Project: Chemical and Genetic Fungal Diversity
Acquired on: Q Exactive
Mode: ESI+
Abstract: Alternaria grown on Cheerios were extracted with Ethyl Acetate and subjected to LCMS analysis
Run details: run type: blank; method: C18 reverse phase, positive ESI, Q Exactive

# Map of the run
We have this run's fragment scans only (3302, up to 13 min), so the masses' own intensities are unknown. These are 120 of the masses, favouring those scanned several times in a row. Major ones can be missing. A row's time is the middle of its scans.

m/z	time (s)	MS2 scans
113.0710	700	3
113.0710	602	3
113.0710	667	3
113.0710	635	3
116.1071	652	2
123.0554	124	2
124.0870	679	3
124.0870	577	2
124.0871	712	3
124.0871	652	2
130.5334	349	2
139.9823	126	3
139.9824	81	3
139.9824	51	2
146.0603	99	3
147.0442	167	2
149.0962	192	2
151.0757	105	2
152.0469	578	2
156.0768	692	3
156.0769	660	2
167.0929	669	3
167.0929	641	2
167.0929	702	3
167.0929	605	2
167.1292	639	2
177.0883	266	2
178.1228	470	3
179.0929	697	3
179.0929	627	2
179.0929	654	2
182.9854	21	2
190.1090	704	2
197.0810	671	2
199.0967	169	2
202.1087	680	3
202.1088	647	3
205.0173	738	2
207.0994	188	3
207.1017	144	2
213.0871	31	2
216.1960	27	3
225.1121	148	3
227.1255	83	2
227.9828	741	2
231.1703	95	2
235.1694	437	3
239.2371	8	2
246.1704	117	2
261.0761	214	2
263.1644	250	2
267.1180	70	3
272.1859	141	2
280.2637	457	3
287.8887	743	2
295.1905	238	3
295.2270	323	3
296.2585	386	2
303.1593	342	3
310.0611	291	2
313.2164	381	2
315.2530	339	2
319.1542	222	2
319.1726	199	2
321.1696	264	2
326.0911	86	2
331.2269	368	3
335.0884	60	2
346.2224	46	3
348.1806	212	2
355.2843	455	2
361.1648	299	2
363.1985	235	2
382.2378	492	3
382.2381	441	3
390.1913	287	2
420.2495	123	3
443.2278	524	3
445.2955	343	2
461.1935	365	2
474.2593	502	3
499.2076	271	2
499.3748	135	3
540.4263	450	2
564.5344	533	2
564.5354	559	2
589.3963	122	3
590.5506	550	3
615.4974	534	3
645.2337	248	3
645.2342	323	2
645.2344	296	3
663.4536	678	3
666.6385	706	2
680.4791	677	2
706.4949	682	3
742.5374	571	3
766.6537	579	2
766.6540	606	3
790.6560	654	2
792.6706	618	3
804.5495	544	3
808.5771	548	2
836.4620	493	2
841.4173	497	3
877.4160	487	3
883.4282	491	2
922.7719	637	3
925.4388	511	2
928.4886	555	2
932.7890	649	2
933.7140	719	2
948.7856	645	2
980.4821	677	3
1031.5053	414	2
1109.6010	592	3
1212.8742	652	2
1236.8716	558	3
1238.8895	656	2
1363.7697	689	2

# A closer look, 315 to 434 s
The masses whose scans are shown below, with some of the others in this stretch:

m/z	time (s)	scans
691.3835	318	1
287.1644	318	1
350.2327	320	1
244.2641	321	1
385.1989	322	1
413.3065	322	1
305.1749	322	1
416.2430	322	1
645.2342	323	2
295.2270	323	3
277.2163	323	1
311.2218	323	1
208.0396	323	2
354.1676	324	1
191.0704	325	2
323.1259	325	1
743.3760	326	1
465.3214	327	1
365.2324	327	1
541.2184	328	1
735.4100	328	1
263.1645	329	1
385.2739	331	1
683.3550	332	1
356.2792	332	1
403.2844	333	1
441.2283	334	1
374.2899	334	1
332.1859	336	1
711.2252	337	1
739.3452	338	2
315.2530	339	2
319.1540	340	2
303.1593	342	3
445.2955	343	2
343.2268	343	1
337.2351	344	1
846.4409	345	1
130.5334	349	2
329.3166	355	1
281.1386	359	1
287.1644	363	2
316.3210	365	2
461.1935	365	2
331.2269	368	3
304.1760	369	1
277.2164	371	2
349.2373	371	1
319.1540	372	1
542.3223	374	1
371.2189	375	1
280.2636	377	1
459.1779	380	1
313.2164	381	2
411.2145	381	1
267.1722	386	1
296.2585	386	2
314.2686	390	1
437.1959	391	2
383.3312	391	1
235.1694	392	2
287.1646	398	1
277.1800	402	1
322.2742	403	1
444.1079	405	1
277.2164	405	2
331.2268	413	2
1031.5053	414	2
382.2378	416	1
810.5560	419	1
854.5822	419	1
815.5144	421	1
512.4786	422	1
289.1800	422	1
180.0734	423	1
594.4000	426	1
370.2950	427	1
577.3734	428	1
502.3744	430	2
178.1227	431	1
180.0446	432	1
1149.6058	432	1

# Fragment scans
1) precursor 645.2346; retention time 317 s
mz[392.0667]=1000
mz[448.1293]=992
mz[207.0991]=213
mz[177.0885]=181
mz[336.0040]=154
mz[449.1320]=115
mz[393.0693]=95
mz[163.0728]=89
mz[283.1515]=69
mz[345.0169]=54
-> Tentative composition C33H39O13+. What was isolated is the M+2 isotope of that ion.

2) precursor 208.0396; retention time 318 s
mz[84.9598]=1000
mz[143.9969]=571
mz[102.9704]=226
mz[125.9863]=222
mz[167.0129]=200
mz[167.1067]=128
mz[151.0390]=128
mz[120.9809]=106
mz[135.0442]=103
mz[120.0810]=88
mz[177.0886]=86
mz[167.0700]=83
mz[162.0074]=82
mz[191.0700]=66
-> Reads as calcium adduct ion (CaC7H10N3O2+).

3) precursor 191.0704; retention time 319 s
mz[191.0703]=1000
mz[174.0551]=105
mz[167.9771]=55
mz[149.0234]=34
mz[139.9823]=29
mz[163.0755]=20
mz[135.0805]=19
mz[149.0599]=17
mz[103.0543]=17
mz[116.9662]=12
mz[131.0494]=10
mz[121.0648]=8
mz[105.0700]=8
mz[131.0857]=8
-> Ion formula C11H11O3+; adduct and structure open. A better scan would help confirm this.

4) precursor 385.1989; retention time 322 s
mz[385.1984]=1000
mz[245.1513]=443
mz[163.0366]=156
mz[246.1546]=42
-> Ion C21H30NaO5+, likely [M+Na]+ of C21H30O5; structure open.
Peak formulas, by exact mass: 163.0366 = C7H8NaO3+; 245.1513 = C14H22NaO2+ (C7H8O3 lost); 385.1984 = precursor
Candidates for C21H30O5 [M+Na]+, with the chance of each: Talarolutin A, CC1CC(=O)C2=C(O1)OC1(C)CCC3C(C)(C)C(O)CC(=O)C3(C)C1C2 0.06; CC1CC(=O)C2=C(O1)OC1(C)CCC3(O)C(C)(C)CCC(=O)C3(C)C1C2 0.04; something else 0.90

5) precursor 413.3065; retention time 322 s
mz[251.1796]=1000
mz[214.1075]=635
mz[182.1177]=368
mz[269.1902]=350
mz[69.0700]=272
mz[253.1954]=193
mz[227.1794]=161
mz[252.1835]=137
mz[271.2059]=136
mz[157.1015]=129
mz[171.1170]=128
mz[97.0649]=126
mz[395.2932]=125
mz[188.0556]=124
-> Ion formula C27H41O3+; adduct and structure open.
Peak formulas, by exact mass: 69.0700 = C5H9+; 97.0649 = C6H9O+; 157.1015 = C12H13+; 171.1170 = C13H15+; 227.1794 = C17H23+ (C10H18O3 lost); 251.1796 = C19H23+ (C8H18O3 lost); 253.1954 = C19H25+ (C8H16O3 lost); 269.1902 = C19H25O+ (C8H16O2 lost); 271.2059 = C19H27O+ (C8H14O2 lost)

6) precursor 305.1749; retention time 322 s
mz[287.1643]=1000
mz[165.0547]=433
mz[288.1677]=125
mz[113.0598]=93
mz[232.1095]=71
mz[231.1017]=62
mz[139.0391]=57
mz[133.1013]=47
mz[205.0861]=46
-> Ion C18H25O4+, likely [M+H]+ of C18H24O4; structure open.
Peak formulas, by exact mass: 113.0598 = C6H9O2+ (C12H16O2 lost); 133.1013 = C10H13+ (C8H12O4 lost); 139.0391 = C7H7O3+ (C11H18O lost); 165.0547 = C9H9O3+ (C9H16O lost); 205.0861 = C12H13O3+ (C6H12O lost); 231.1017 = C14H15O3+ (C4H10O lost); 287.1643 = C18H23O3+ (H2O lost)
Candidates for C18H24O4 [M+H]+, with the chance of each: solanapyrone E, COc1cc(C2C(C)C=CC3CCCCC32)oc(=O)c1CO 0.06; prosolanapyrone II, CC=CC=CCCCCC=Cc1cc(OC)c(CO)c(=O)o1 0.06; something else 0.88

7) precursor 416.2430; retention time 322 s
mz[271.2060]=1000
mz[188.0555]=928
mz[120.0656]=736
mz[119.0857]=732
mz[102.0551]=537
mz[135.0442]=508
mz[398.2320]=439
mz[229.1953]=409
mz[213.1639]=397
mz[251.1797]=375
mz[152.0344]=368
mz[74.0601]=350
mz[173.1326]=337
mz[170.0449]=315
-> Ion C24H34NO5+, likely [M+H]+ of C24H33NO5; structure open.
Peak formulas, by exact mass: 74.0601 = C3H8NO+; 102.0551 = C4H8NO2+; 119.0857 = C9H11+; 120.0656 = C4H10NO3+; 135.0442 = C8H7O2+; 152.0344 = C7H6NO3+; 170.0449 = C7H8NO4+; 173.1326 = C13H17+; 188.0555 = C7H10NO5+; 213.1639 = C16H21+; 229.1953 = C17H25+ (C7H9NO5 lost); 251.1797 = C19H23+ (C5H11NO5 lost); 271.2060 = C19H27O+ (C5H7NO4 lost); 398.2320 = C24H32NO4+ (H2O lost)

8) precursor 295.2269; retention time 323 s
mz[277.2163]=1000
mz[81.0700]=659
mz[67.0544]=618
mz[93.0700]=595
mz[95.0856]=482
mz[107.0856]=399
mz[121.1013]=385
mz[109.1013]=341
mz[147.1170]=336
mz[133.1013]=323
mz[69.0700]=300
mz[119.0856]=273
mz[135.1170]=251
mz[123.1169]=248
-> Ion formula C18H31O3+; adduct and structure open.
Peak formulas, by exact mass: 67.0544 = C5H7+; 69.0700 = C5H9+; 81.0700 = C6H9+; 93.0700 = C7H9+; 95.0856 = C7H11+; 107.0856 = C8H11+ (C10H20O3 lost); 109.1013 = C8H13+ (C10H18O3 lost); 119.0856 = C9H11+ (C9H20O3 lost); 121.1013 = C9H13+ (C9H18O3 lost); 123.1169 = C9H15+ (C9H16O3 lost); 133.1013 = C10H13+ (C8H18O3 lost); 135.1170 = C10H15+ (C8H16O3 lost); 147.1170 = C11H15+ (C7H16O3 lost); 277.2163 = C18H29O2+ (H2O lost)

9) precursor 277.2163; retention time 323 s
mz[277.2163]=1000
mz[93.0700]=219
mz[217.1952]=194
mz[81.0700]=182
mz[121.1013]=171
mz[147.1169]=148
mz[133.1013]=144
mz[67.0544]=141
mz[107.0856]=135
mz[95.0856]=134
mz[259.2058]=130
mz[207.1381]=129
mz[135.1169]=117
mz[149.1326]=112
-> Ion formula C18H29O2+; adduct and structure open. Likely class: Fatty Acyls.
Peak formulas, by exact mass: 67.0544 = C5H7+; 81.0700 = C6H9+ (C12H20O2 lost); 93.0700 = C7H9+ (C11H20O2 lost); 95.0856 = C7H11+ (C11H18O2 lost); 107.0856 = C8H11+ (C10H18O2 lost); 121.1013 = C9H13+ (C9H16O2 lost); 133.1013 = C10H13+ (C8H16O2 lost); 135.1169 = C10H15+ (C8H14O2 lost); 147.1169 = C11H15+ (C7H14O2 lost); 149.1326 = C11H17+ (C7H12O2 lost); 207.1381 = C13H19O2+ (C5H10 lost); 217.1952 = C16H25+ (C2H4O2 lost); 259.2058 = C18H27O+ (H2O lost); 277.2163 = precursor

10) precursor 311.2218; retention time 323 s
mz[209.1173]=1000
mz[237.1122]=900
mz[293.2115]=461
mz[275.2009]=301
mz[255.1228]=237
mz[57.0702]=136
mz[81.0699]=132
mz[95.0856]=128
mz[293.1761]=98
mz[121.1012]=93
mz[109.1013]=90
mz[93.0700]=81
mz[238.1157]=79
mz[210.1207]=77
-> Ion formula C18H31O4+; adduct and structure open.
Peak formulas, by exact mass: 57.0702 = C4H9+; 81.0699 = C6H9+; 93.0700 = C7H9+; 95.0856 = C7H11+; 109.1013 = C8H13+; 121.1012 = C9H13+ (C9H18O4 lost); 209.1173 = C12H17O3+ (C6H14O lost); 275.2009 = C18H27O2+ (2 H2O lost); 293.2115 = C18H29O3+ (H2O lost)

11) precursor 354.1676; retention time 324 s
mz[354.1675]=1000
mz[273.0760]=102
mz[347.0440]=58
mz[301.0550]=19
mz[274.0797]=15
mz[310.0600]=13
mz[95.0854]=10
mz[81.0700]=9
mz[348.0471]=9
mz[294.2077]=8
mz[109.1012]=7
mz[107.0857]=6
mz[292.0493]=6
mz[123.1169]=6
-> Tentative composition C19H25NNaO4+.

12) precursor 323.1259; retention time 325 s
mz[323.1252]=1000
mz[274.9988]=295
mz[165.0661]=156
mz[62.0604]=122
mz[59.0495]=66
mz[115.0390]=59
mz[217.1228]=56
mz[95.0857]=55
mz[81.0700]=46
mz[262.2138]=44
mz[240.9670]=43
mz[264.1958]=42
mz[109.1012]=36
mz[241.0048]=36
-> Ion formula C18H20NaO4+; adduct and structure open. Another ion of the same compound would help confirm this.

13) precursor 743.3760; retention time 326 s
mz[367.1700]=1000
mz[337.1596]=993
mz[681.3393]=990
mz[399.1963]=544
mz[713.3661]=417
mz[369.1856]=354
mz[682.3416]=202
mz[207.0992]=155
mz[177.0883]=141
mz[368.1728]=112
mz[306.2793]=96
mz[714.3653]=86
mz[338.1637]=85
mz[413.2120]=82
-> Tentative composition C42H56NaO10+. A better scan would help confirm this.
Peak formulas, by exact mass: 177.0883 = C9H14NaO2+; 207.0992 = C10H16NaO3+; 337.1596 = C25H21O+; 367.1700 = C26H23O2+; 369.1856 = C26H25O2+; 399.1963 = C27H27O3+; 413.2120 = C28H29O3+; 681.3393 = C40H50NaO8+ (C2H6O2 lost); 713.3661 = C41H54NaO9+ (CH2O lost)

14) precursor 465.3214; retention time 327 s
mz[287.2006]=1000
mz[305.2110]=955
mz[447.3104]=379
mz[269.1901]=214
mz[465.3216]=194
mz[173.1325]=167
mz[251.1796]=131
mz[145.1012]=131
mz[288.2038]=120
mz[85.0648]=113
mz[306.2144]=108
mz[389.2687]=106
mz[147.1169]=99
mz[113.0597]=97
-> Ion formula C27H45O6+; adduct and structure open. Likely class: Steroids and steroid derivatives.
Peak formulas, by exact mass: 85.0648 = C5H9O+; 113.0597 = C6H9O2+; 145.1012 = C11H13+; 147.1169 = C11H15+; 173.1325 = C13H17+; 251.1796 = C19H23+; 287.2006 = C19H27O2+ (C8H18O4 lost); 305.2110 = C19H29O3+ (C8H16O3 lost); 389.2687 = C24H37O4+ (C3H8O2 lost); 447.3104 = C27H43O5+ (H2O lost); 465.3216 = precursor

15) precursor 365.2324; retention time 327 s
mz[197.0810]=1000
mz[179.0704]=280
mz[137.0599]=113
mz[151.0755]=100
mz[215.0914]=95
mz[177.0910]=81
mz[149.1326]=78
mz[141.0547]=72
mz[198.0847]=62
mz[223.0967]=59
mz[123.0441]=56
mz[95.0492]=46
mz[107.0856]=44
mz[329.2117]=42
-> Ion formula C21H33O5+; adduct and structure open.
Peak formulas, by exact mass: 95.0492 = C6H7O+; 107.0856 = C8H11+; 123.0441 = C7H7O2+; 137.0599 = C8H9O2+; 141.0547 = C7H9O3+; 149.1326 = C11H17+; 151.0755 = C9H11O2+; 177.0910 = C11H13O2+ (C10H20O3 lost); 179.0704 = C10H11O3+ (C11H22O2 lost); 197.0810 = C10H13O4+ (C11H20O lost); 215.0914 = C10H15O5+ (C11H18 lost); 223.0967 = C12H15O4+ (C9H18O lost); 329.2117 = C21H29O3+ (2 H2O lost)

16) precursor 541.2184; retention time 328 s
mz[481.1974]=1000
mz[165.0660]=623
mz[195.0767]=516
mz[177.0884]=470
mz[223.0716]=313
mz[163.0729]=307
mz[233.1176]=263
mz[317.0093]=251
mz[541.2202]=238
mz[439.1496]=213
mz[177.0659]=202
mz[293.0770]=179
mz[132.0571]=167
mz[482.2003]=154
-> Tentative composition C28H33N2O9+.
Peak formulas, by exact mass: 132.0571 = C9H8O+•; 165.0660 = C8H9N2O2+; 177.0659 = C9H9N2O2+; 195.0767 = C9H11N2O3+; 223.0716 = C10H11N2O4+; 233.1176 = C14H17O3+; 293.0770 = C13H13N2O6+; 439.1496 = C23H23N2O7+ (C5H10O2 lost); 481.1974 = C26H29N2O7+ (C2H4O2 lost); 541.2202 = precursor

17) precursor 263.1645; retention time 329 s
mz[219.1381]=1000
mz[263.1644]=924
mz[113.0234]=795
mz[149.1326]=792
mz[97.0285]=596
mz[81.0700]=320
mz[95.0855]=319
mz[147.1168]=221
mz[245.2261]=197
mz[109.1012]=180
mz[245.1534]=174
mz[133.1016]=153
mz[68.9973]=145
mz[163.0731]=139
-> Ion C16H23O3+, likely [M+H]+ of C16H22O3; structure open.
Peak formulas, by exact mass: 68.9973 = C3HO2+ (C13H22O lost); 81.0700 = C6H9+ (C10H14O3 lost); 95.0855 = C7H11+ (C9H12O3 lost); 97.0285 = C5H5O2+ (C11H18O lost); 109.1012 = C8H13+ (C8H10O3 lost); 113.0234 = C5H5O3+ (C11H18 lost); 133.1016 = C10H13+ (C6H10O3 lost); 147.1168 = C11H15+ (C5H8O3 lost); 149.1326 = C11H17+ (C5H6O3 lost); 219.1381 = C14H19O2+ (C2H4O lost); 245.1534 = C16H21O2+ (H2O lost); 263.1644 = precursor

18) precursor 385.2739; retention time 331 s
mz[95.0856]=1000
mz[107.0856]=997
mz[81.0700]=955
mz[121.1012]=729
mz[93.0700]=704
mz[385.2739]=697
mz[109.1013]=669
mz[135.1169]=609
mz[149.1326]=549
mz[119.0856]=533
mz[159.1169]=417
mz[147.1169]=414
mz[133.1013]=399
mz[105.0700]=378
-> Ion formula C25H37O3+; adduct and structure open.
Peak formulas, by exact mass: 81.0700 = C6H9+; 93.0700 = C7H9+; 95.0856 = C7H11+; 105.0700 = C8H9+; 107.0856 = C8H11+; 109.1013 = C8H13+; 119.0856 = C9H11+; 121.1012 = C9H13+; 133.1013 = C10H13+; 135.1169 = C10H15+; 147.1169 = C11H15+; 149.1326 = C11H17+; 159.1169 = C12H15+; 385.2739 = precursor

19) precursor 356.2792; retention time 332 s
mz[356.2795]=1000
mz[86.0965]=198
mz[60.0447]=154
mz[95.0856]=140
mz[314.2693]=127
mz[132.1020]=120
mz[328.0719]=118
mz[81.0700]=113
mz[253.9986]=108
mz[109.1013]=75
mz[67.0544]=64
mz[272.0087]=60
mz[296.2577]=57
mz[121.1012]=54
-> Tentative composition C20H38NO4+.
Peak formulas, by exact mass: 60.0447 = C2H6NO+; 67.0544 = C5H7+; 81.0700 = C6H9+; 86.0965 = C5H12N+; 95.0856 = C7H11+; 109.1013 = C8H13+; 121.1012 = C9H13+; 132.1020 = C6H14NO2+; 296.2577 = C18H34NO2+ (C2H4O2 lost); 314.2693 = C18H36NO3+ (C2H2O lost); 356.2795 = precursor

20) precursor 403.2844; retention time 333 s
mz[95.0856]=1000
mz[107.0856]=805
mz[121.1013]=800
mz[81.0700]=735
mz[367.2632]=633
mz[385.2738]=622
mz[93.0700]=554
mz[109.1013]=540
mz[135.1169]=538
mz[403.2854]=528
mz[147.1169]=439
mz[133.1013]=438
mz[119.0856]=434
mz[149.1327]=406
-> Tentatively terpestacin, CC1=CCC2(C)C(=O)C(O)=C(C(C)CO)C2CC=C(C)C(O)CCC(C)=CCC1 (C25H38O4, [M+H]+).
Peak formulas, by exact mass: 81.0700 = C6H9+; 93.0700 = C7H9+; 95.0856 = C7H11+; 107.0856 = C8H11+; 109.1013 = C8H13+; 119.0856 = C9H11+; 121.1013 = C9H13+; 133.1013 = C10H13+; 135.1169 = C10H15+; 147.1169 = C11H15+; 149.1327 = C11H17+; 367.2632 = C25H35O2+ (2 H2O lost); 385.2738 = C25H37O3+ (H2O lost); 403.2854 = precursor
Candidates for C25H38O4 [M+H]+, with the chance of each: terpestacin, CC1=CCC2(C)C(=O)C(O)=C(C(C)CO)C2CC=C(C)C(O)CCC(C)=CCC1 0.51; something else 0.49

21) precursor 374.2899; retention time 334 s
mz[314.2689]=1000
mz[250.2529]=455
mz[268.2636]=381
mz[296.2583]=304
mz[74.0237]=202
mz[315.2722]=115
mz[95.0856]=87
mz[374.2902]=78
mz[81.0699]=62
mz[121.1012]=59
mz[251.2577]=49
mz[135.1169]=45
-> Ion C20H40NO5+, likely [M+H]+ of C20H39NO5; structure open. Likely class: Carboxylic acids and derivatives.
Peak formulas, by exact mass: 74.0237 = C2H4NO2+; 81.0699 = C6H9+; 95.0856 = C7H11+; 121.1012 = C9H13+; 135.1169 = C10H15+; 250.2529 = C17H32N+ (C3H8O5 lost); 268.2636 = C17H34NO+ (C3H6O4 lost); 296.2583 = C18H34NO2+ (C2H6O3 lost); 314.2689 = C18H36NO3+ (C2H4O2 lost); 374.2902 = precursor
Candidates for C20H39NO5 [M+H]+, with the chance of each: CCCCCCCCCCCCCC(CC(O)C(N)C(=O)O)OC(C)=O (in silico) 0.12; something else 0.88

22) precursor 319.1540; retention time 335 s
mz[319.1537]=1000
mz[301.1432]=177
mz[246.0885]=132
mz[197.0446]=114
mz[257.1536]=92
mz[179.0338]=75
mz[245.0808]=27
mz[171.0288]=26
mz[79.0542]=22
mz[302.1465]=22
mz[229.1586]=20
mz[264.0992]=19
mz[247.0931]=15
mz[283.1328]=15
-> Ion formula C18H23O5+; adduct and structure open.
Peak formulas, by exact mass: 79.0542 = C6H7+; 171.0288 = C7H7O5+ (C11H16 lost); 179.0338 = C9H7O4+ (C9H16O lost); 197.0446 = C9H9O5+ (C9H14 lost); 229.1586 = C16H21O+ (C2H2O4 lost); 245.0808 = C14H13O4+ (C4H10O lost); 246.0885 = C14H14O4+•; 257.1536 = C17H21O2+ (CH2O3 lost); 264.0992 = C14H16O5+•; 283.1328 = C18H19O3+ (2 H2O lost); 301.1432 = C18H21O4+ (H2O lost); 319.1537 = precursor

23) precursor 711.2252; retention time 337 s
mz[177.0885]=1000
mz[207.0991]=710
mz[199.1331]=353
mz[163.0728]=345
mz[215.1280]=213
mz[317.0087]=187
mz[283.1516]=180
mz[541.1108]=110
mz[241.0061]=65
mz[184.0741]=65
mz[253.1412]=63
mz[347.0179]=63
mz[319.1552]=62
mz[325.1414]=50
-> Tentative composition C38H38F3O8S+.
Peak formulas, by exact mass: 163.0728 = C8H10F3+; 177.0885 = C9H12F3+; 199.1331 = C11H19O3+; 215.1280 = C11H19O4+; 253.1412 = C12H20F3O2+; 541.1108 = C28H20F3O8+ (C10H18S lost)
Candidates for C38H37F3O8S [M+H]+, with the chance of each: iralukast, CCCc1c(OCCCCC=CC=CC(Sc2ccc3c(=O)cc(C(=O)O)oc3c2)C(O)c2cccc(C(F)(F)F)c2)ccc(C(C)=O)c1O 0.47; something else 0.53

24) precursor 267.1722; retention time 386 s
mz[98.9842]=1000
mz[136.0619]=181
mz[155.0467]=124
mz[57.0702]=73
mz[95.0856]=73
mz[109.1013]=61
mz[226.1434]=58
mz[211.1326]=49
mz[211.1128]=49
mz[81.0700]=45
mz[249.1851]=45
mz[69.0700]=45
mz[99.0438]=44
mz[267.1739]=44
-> Ion C12H28O4P+, likely [M+H]+ of C12H27O4P; structure open. Likely class: Organic phosphoric acids and derivatives.
Peak formulas, by exact mass: 57.0702 = C4H9+; 69.0700 = C5H9+; 81.0700 = C6H9+; 95.0856 = C7H11+; 98.9842 = H4O4P+ (C12H24 lost); 109.1013 = C8H13+; 155.0467 = C4H12O4P+ (C8H16 lost); 267.1739 = precursor

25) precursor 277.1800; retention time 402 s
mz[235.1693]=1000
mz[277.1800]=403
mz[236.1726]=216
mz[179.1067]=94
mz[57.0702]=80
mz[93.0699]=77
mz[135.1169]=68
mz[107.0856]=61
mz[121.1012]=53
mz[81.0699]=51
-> Ion C17H25O3+, likely [M+H]+ of C17H24O3; structure open.
Peak formulas, by exact mass: 57.0702 = C4H9+; 81.0699 = C6H9+ (C11H16O3 lost); 93.0699 = C7H9+ (C10H16O3 lost); 107.0856 = C8H11+ (C9H14O3 lost); 121.1012 = C9H13+ (C8H12O3 lost); 135.1169 = C10H15+ (C7H10O3 lost); 179.1067 = C11H15O2+ (C6H10O lost); 235.1693 = C15H23O2+ (C2H2O lost); 277.1800 = precursor
Candidates for C17H24O3 [M+H]+, with the chance of each: (2,6-ditert-butyl-4-formylphenyl) acetate, CC(=O)Oc1c(C(C)(C)C)cc(C=O)cc1C(C)(C)C 0.37; (3,6-ditert-butyl-2-formylphenyl) acetate, CC(=O)Oc1c(C(C)(C)C)ccc(C(C)(C)C)c1C=O 0.05; (2,4-ditert-butyl-6-formylphenyl) acetate, CC(=O)Oc1c(C=O)cc(C(C)(C)C)cc1C(C)(C)C 0.04; something else 0.54

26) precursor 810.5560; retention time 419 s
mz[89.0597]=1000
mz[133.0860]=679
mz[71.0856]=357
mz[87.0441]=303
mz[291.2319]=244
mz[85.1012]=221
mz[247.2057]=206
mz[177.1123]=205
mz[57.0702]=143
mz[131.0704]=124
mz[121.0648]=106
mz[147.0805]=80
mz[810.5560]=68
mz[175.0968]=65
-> [M+NH4]+ of C41H76O14; a weak lead is CCCCCCCCCc1ccc(OCCOCCOCCOCCOCCOCCOCCOCCOCCOCCOCCOCCOCCO)cc1 or something close to it.
Peak formulas, by exact mass: 57.0702 = C4H9+; 71.0856 = C5H11+; 85.1012 = C6H13+; 87.0441 = C4H7O2+; 89.0597 = C4H9O2+; 121.0648 = C8H9O+; 131.0704 = C6H11O3+; 133.0860 = C6H13O3+; 147.0805 = C10H11O+; 175.0968 = C8H15O4+; 177.1123 = C8H17O4+; 247.2057 = C17H27O+; 291.2319 = C19H31O2+; 810.5560 = precursor
Candidates for C41H76O14 [M+NH4]+, with the chance of each: CCCCCCCCCc1ccc(OCCOCCOCCOCCOCCOCCOCCOCCOCCOCCOCCOCCOCCO)cc1 0.23; CCCCCCC(C)(C)c1ccc(OCCOCCOCCOCCOCCOCCOCCOCCOCCOCCOCCOCCOCCO)cc1 0.05; CCC(C)CCC(CC)c1ccc(OCCOCCOCCOCCOCCOCCOCCOCCOCCOCCOCCOCCOCCO)cc1 0.05; CCCCCC(C)(CC)c1ccc(OCCOCCOCCOCCOCCOCCOCCOCCOCCOCCOCCOCCOCCO)cc1 0.03; something else 0.64

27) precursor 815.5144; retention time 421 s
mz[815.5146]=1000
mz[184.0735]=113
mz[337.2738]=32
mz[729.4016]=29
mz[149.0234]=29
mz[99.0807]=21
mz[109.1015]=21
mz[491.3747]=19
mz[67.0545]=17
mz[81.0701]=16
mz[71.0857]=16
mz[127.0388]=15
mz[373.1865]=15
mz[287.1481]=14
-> Appears at about the same time as scan 26, and the two masses fit one molecule, C41H76O14, as [M+NH4]+ there and [M+Na]+ here. Going by this scan only: By mass alone: 127.0388 C6H7O3+, 109.1015 C8H13+, 99.0807 C6H11O+, 81.0701 C6H9+, 71.0857 C5H11+, 67.0545 C5H7+.

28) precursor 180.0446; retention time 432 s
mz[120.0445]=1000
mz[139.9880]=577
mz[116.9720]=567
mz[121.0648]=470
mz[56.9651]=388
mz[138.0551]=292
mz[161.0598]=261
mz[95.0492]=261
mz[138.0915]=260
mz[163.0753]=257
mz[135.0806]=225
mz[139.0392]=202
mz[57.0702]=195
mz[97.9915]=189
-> No confident match or formula.

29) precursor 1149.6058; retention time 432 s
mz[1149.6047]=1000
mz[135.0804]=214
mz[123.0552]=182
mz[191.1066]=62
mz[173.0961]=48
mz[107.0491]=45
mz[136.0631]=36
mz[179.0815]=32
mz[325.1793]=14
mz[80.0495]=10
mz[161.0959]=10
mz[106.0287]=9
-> By mass alone: 135.0804 C9H11O+, 123.0552 C6H7N2O+, 107.0491 C7H7O+.

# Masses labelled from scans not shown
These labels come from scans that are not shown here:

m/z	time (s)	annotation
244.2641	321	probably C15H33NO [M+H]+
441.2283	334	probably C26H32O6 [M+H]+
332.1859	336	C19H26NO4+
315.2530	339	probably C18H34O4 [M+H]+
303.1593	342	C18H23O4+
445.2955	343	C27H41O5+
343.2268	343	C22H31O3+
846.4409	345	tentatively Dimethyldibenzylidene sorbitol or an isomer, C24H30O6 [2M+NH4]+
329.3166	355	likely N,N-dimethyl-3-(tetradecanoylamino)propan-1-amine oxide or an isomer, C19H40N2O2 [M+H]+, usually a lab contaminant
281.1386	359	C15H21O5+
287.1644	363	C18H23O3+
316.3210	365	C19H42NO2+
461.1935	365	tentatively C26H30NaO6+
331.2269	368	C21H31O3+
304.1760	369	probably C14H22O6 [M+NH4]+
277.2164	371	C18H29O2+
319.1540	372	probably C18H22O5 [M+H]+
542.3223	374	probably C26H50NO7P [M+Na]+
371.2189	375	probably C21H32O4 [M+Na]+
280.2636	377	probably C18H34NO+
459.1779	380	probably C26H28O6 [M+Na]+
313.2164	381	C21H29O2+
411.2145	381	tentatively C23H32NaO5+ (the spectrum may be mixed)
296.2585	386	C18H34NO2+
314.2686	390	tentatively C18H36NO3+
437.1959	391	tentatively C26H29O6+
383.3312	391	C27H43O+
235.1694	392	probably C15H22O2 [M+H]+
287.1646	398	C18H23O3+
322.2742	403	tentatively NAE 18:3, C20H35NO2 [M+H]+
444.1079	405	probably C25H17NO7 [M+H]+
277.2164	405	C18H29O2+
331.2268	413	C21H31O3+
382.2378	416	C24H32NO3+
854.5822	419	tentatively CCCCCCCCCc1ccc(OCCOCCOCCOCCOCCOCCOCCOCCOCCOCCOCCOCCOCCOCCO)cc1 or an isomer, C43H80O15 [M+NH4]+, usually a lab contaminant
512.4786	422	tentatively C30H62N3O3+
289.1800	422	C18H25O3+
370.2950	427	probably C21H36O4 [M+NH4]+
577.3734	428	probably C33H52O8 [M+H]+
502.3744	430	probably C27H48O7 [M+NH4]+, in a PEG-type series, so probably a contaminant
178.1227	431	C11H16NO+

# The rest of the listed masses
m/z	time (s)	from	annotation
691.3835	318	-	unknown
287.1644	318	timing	probably [M+H-H2O]+ of the molecule that gives 305.1749 (C18H24O4)
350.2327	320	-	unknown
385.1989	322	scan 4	probably C21H30O5 [M+Na]+
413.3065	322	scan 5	C27H41O3+
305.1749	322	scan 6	probably C18H24O4 [M+H]+
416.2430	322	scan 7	probably C24H33NO5 [M+H]+
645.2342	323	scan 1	perhaps an isotope peak of C33H39O13+
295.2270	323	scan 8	C18H31O3+
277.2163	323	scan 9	C18H29O2+
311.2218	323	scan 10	C18H31O4+
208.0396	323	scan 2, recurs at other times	probably a calcium adduct ion (perhaps background, or a peak's tail)
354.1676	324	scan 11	tentatively C19H25NNaO4+
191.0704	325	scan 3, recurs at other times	probably C11H11O3+ (perhaps background, or a peak's tail)
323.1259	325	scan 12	probably C18H20NaO4+
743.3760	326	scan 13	tentatively C42H56NaO10+
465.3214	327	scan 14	C27H45O6+
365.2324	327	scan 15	C21H33O5+
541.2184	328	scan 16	tentatively C28H33N2O9+
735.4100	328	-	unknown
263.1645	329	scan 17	probably C16H22O3 [M+H]+
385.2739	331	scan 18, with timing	probably [M+H-H2O]+ of the molecule that gives 403.2844 (tentatively terpestacin)
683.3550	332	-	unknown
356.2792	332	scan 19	tentatively C20H38NO4+
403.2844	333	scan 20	tentatively terpestacin, C25H38O4 [M+H]+
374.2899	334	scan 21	probably C20H39NO5 [M+H]+
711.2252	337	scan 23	tentatively C38H38F3O8S+
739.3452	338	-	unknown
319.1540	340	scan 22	C18H23O5+
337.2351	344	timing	probably [M+Na]+ of the molecule that gives 315.2530 (C18H34O4)
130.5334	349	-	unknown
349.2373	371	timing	probably [M+H]+ of the molecule that gives 371.2189 (C21H32O4)
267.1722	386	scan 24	probably C12H27O4P [M+H]+
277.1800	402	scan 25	probably C17H24O3 [M+H]+
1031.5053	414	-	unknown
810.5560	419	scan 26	tentatively CCCCCCCCCc1ccc(OCCOCCOCCOCCOCCOCCOCCOCCOCCOCCOCCOCCOCCO)cc1 or an isomer, C41H76O14 [M+NH4]+, usually a lab contaminant
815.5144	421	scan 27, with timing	probably [M+Na]+ of the molecule that gives 810.5560 (C41H76O14), usually a lab contaminant
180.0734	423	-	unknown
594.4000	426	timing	probably [M+NH4]+ of the molecule that gives 577.3734 (C33H52O8)
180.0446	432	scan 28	unknown
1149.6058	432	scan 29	unknown

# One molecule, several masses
- At 322 s, 2 masses probably come from one molecule, C18H24O4: 305.1749 [M+H]+ and 287.1644 [M+H-H2O]+.
- At 333 s, 2 masses probably come from one molecule, tentatively terpestacin (C25H38O4): 403.2844 [M+H]+ and 385.2739 [M+H-H2O]+.
- At 339 s, 2 masses probably come from one molecule, C18H34O4: 315.2530 [M+H]+ and 337.2351 [M+Na]+.
- At 375 s, 2 masses probably come from one molecule, C21H32O4: 371.2189 [M+Na]+ and 349.2373 [M+H]+.
- At 419 s, 2 masses probably come from one molecule, tentatively CCCCCCCCCc1ccc(OCCOCCOCCOCCOCCOCCOCCOCCOCCOCCOCCOCCOCCO)cc1 or an isomer (C41H76O14), usually a lab contaminant: 810.5560 [M+NH4]+ and 815.5144 [M+Na]+.
- At 428 s, 2 masses probably come from one molecule, C33H52O8: 577.3734 [M+H]+ and 594.4000 [M+NH4]+.